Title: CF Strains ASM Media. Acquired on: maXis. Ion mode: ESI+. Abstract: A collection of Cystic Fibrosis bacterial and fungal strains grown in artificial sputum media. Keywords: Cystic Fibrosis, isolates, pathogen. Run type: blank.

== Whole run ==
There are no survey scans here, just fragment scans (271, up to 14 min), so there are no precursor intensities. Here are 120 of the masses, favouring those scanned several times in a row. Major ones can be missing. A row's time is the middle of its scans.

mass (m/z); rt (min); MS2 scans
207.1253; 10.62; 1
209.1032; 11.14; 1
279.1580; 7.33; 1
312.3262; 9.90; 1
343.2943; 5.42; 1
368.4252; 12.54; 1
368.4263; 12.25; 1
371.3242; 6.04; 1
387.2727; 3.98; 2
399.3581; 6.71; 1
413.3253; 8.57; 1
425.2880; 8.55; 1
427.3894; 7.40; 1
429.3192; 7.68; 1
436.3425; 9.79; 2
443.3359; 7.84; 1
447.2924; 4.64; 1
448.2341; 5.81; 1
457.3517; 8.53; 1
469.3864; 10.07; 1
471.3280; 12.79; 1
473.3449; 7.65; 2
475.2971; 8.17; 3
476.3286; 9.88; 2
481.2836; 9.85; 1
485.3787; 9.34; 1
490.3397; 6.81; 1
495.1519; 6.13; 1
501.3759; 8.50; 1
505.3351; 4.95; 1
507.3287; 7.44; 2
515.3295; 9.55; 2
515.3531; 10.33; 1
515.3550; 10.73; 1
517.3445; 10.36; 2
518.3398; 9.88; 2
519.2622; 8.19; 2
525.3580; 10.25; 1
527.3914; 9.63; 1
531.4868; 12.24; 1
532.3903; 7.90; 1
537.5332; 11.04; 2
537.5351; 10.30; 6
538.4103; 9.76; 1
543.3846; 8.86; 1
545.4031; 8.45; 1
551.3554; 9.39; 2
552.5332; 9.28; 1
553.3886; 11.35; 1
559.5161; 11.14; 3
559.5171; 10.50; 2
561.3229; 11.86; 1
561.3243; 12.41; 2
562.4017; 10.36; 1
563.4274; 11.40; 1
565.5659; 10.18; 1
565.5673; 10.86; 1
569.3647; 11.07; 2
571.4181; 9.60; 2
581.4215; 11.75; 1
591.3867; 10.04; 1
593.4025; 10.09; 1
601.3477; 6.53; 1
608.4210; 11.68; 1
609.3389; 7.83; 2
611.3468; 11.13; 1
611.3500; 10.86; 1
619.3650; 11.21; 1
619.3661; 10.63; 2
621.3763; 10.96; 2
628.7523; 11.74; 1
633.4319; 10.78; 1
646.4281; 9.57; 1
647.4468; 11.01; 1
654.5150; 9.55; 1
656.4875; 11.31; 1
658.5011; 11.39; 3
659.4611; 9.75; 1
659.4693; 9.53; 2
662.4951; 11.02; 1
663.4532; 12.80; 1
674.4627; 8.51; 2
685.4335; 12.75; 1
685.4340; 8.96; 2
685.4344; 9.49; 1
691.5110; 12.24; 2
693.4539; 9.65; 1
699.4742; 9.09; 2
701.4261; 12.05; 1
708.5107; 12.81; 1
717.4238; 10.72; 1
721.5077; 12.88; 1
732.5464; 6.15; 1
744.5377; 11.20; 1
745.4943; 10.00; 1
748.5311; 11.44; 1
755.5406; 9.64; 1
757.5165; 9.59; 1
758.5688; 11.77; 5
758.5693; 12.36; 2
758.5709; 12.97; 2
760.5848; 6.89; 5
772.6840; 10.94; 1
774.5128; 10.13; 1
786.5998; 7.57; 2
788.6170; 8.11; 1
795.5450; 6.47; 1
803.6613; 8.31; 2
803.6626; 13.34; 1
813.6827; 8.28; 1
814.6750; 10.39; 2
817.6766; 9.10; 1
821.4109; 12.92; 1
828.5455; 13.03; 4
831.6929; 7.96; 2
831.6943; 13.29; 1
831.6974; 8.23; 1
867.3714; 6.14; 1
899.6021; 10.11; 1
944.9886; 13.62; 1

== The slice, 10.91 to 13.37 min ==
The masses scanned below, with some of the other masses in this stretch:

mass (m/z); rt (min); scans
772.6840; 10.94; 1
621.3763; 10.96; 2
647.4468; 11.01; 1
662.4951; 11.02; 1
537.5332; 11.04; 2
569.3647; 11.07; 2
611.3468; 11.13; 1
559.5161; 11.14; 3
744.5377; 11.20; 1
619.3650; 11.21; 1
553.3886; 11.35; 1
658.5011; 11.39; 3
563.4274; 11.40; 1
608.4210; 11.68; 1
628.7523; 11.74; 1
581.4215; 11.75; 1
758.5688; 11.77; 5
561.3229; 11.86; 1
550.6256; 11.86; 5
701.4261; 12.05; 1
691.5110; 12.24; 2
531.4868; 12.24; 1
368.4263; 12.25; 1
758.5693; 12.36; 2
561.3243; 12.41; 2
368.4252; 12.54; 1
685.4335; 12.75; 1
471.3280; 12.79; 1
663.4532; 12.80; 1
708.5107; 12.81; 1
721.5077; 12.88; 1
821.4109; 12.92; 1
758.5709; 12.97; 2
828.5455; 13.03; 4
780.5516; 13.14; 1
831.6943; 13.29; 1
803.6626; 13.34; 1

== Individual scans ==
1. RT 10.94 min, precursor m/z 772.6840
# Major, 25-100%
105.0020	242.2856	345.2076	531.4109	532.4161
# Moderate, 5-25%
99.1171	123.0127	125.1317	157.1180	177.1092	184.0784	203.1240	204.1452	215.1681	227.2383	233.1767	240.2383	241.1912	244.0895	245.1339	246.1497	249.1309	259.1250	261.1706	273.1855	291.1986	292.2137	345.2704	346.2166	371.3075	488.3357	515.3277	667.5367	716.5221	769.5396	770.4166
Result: Fragments with one fitting formula: 125.1317 C9H17+, 99.1171 C7H15+.

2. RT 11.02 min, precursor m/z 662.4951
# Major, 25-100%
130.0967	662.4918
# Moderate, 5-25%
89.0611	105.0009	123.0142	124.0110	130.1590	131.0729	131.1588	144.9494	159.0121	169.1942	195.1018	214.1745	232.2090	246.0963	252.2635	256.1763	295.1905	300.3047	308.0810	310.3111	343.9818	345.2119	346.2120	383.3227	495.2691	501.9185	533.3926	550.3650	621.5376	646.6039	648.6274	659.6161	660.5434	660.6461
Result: Fragments with one fitting formula: 169.1942 C12H25+, 130.1590 C8H20N+, 130.0967 C5H12N3O+.

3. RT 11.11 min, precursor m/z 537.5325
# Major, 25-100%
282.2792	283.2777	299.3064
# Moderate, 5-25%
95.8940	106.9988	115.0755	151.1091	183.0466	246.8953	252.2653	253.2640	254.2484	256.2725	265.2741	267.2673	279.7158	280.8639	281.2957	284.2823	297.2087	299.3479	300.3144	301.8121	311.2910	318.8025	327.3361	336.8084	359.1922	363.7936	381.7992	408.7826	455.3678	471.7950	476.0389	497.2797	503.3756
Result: Best ion formula, uncertain: C34H69N2O2+. A better scan would help confirm this.
Peak assignments:
m/z 115.0755 C6H11O2+
m/z 253.2640 C16H33N2+
m/z 254.2484 C16H32NO+
m/z 267.2673 C18H35O+
m/z 281.2957 C18H37N2+
m/z 282.2792 C18H36NO+
m/z 299.3064 C18H39N2O+
m/z 327.3361 C20H43N2O+
Possible structures for C34H68N2O2 [M+H]+ (probability):
N-[2-(hexadecanoylamino)ethyl]hexadecanamide, CCCCCCCCCCCCCCCC(=O)NCCNC(=O)CCCCCCCCCCCCCCC, p=0.15
2-hexyl-N-[2-(2-hexyldecanoylamino)ethyl]decanamide, CCCCCCCCC(CCCCCC)C(=O)NCCNC(=O)C(CCCCCC)CCCCCCCC, p=0.03
not listed, p=0.82

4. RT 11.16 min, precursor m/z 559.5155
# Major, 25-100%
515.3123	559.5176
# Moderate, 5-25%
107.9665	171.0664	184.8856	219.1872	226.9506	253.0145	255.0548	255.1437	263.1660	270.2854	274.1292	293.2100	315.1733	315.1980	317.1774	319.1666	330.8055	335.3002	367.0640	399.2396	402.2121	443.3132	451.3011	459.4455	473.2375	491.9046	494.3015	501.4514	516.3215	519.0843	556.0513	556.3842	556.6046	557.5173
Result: Best ion formula, uncertain: C34H68N2NaO2+. This ion alone may not settle the call.

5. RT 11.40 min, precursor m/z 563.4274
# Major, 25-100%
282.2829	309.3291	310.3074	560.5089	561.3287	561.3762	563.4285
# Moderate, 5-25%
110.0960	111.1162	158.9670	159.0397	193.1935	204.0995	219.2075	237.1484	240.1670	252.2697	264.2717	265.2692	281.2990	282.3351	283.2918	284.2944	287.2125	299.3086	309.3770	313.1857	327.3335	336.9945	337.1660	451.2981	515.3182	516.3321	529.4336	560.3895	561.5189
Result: Best ion formula, uncertain: C29H59N2O8+. A better scan would help confirm this.

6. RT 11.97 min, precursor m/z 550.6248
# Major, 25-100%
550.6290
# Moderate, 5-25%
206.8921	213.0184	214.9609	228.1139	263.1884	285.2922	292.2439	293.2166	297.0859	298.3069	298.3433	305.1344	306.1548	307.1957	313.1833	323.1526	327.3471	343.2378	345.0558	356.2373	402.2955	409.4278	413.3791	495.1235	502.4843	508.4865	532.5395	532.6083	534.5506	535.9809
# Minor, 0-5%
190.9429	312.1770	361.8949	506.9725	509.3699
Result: Best ion formula, uncertain: C38H80N+. A better scan would help confirm this.

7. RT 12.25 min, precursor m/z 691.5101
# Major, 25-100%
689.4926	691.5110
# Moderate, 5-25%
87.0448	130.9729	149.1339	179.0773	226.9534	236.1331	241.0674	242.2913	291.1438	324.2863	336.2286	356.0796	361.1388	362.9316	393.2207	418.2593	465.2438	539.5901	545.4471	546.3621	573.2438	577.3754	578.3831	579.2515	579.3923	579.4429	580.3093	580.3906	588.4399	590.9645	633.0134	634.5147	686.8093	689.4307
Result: Fragments with one fitting formula: 149.1339 C11H17+, 87.0448 C4H7O2+.

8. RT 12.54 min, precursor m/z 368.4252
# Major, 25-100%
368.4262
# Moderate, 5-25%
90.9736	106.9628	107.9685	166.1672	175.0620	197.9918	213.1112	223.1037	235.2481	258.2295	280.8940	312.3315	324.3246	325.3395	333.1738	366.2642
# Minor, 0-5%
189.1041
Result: Best ion formula, uncertain: C25H54N+. A better scan would help confirm this.

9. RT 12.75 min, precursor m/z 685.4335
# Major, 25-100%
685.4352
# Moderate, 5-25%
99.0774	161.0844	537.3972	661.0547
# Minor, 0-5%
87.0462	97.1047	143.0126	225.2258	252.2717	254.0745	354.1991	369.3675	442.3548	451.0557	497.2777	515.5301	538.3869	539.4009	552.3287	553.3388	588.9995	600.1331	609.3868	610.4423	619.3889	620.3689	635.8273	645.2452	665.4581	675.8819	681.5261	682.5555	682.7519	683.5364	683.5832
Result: Best ion formula, uncertain: C42H63NaO4P+. This ion alone may not settle the call.

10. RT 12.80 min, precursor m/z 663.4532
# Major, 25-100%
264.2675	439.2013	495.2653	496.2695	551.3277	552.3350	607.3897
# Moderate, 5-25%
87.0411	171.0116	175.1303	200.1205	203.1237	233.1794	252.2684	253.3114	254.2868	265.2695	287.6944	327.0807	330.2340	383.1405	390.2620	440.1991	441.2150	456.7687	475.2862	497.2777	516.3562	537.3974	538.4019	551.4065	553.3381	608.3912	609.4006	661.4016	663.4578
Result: Likely Tris(2,4-di-tert-butylphenyl)phosphate, CC(C)(C)c1ccc(OP(=O)(Oc2ccc(C(C)(C)C)cc2C(C)(C)C)Oc2ccc(C(C)(C)C)cc2C(C)(C)C)c(C(C)(C)C)c1 (C42H63O4P, [M+H]+). Class: Organic phosphoric acids and derivatives.
Peak assignments:
m/z 383.1405 C22H24O4P+
m/z 439.2013 C26H32O4P+
m/z 495.2653 C30H40O4P+
m/z 497.2777 C30H42O4P+
m/z 551.3277 C34H48O4P+
m/z 607.3897 C38H56O4P+
m/z 663.4578 C42H64O4P+ precursor
Possible structures for C42H63O4P [M+H]+ (probability):
Tris(2,4-di-tert-butylphenyl)phosphate, CC(C)(C)c1ccc(OP(=O)(Oc2ccc(C(C)(C)C)cc2C(C)(C)C)Oc2ccc(C(C)(C)C)cc2C(C)(C)C)c(C(C)(C)C)c1, p=0.79
not listed, p=0.21

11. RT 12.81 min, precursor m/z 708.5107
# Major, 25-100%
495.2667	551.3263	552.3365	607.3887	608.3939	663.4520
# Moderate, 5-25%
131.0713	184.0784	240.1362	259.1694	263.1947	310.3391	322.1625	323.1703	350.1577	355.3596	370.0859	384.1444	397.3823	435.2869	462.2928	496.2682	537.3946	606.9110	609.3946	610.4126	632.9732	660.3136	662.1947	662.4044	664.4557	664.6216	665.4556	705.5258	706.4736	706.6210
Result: Losses from the precursor: C2H7N to 663.4520. Formula candidates: C37H76NO7P2+, score 0.18.

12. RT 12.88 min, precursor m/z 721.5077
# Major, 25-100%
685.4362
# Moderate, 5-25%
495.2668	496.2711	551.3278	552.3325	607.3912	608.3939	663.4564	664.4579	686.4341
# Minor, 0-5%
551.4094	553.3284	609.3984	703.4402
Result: Best ion formula, uncertain: C44H70N2O4P+. This ion alone may not settle the call.
Peak assignments:
m/z 495.2668 C30H40O4P+
m/z 551.3278 C34H48O4P+
m/z 607.3912 C38H56O4P+
m/z 663.4564 C42H64O4P+

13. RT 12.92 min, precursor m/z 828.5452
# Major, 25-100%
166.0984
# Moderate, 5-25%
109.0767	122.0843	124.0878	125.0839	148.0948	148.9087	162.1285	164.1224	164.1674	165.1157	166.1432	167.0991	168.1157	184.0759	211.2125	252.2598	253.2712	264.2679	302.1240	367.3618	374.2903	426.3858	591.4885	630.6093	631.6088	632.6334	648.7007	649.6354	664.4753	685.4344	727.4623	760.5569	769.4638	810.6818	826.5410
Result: Fragments with one fitting formula: 162.1285 C11H16N+, 109.0767 C6H9N2+.

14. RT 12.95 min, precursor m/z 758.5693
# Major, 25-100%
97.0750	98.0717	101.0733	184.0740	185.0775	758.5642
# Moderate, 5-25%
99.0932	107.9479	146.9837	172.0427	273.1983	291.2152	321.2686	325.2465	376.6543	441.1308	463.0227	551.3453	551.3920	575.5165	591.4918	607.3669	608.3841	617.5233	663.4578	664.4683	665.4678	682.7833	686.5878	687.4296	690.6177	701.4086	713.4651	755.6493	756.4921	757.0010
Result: C42H81NO8P+; most likely C42H80NO8P as [M+H]+. No structure assigned.

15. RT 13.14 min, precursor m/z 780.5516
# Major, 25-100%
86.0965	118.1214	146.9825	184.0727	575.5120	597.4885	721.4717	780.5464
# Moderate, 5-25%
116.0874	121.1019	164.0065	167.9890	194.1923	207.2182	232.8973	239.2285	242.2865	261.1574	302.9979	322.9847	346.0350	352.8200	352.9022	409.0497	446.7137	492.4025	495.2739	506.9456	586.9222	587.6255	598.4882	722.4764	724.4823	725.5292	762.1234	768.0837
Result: C42H80NNaO8P+; most likely C42H80NO8P as [M+Na]+. No structure assigned.

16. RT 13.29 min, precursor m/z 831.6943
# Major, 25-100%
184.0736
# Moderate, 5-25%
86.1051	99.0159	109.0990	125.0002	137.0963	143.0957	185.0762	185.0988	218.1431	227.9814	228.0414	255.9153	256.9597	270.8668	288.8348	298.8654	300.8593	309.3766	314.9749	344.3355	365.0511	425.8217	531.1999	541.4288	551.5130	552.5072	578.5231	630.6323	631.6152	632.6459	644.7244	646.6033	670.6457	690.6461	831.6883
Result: C47H96N2O7P+; most likely C47H92NO7P as [M+NH4]+. No structure assigned.
Peak assignments:
m/z 125.0002 C2H6O4P+
m/z 137.0963 C9H13O+
m/z 184.0736 C5H15NO4P+
m/z 228.0414 C9H11NO4P+
m/z 551.5130 C34H67N2O3+
m/z 578.5231 C33H73NO4P+
m/z 831.6883 C47H96N2O7P+ precursor

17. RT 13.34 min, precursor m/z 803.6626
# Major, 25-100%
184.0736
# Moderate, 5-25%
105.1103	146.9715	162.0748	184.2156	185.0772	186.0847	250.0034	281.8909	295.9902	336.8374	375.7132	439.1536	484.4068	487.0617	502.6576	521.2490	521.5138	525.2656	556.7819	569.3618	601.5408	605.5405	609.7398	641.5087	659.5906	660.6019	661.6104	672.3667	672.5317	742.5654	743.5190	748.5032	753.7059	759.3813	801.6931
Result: Best ion formula, uncertain: C45H92N2O7P+.
Peak assignments:
m/z 162.0748 C6H12NO4+
m/z 184.0736 C5H15NO4P+
m/z 672.5317 C38H75NO6P+

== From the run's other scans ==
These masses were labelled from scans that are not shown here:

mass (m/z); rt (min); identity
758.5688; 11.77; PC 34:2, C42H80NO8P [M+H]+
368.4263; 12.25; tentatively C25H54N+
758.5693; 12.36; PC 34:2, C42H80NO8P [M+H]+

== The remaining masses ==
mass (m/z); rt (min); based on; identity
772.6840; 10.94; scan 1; unlabelled
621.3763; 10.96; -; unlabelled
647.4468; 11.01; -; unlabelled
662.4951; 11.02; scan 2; unlabelled
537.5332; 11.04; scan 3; tentatively C34H69N2O2+
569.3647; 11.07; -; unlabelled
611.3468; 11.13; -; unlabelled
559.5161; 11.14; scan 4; tentatively C34H68N2NaO2+
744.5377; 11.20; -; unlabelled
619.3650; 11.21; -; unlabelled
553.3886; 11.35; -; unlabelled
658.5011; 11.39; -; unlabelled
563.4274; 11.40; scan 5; tentatively C29H59N2O8+
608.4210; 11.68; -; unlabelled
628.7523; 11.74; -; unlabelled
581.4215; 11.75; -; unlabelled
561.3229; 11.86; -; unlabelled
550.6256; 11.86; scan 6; tentatively C38H80N+
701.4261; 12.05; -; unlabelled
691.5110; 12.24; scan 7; unlabelled
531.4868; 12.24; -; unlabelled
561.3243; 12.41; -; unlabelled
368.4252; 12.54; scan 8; tentatively C25H54N+
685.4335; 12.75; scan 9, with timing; probably [M+Na]+ of the molecule that gives 663.4532 (likely Tris(2,4-di-tert-butylphenyl)phosphate), usually a lab contaminant
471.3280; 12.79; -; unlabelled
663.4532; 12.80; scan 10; likely Tris(2,4-di-tert-butylphenyl)phosphate, C42H63O4P [M+H]+, usually a lab contaminant
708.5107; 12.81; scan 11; unlabelled
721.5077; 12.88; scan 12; tentatively C44H70N2O4P+
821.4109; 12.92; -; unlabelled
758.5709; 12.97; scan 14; probably C42H80NO8P [M+H]+
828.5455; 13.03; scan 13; unlabelled
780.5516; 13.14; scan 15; probably C42H80NO8P [M+Na]+
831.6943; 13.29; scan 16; probably C47H92NO7P [M+NH4]+
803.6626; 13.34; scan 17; tentatively C45H92N2O7P+

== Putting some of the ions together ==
- At 12.80 min, 2 masses probably come from one molecule, likely Tris(2,4-di-tert-butylphenyl)phosphate (C42H63O4P), usually a lab contaminant: 663.4532 [M+H]+ and 685.4335 [M+Na]+.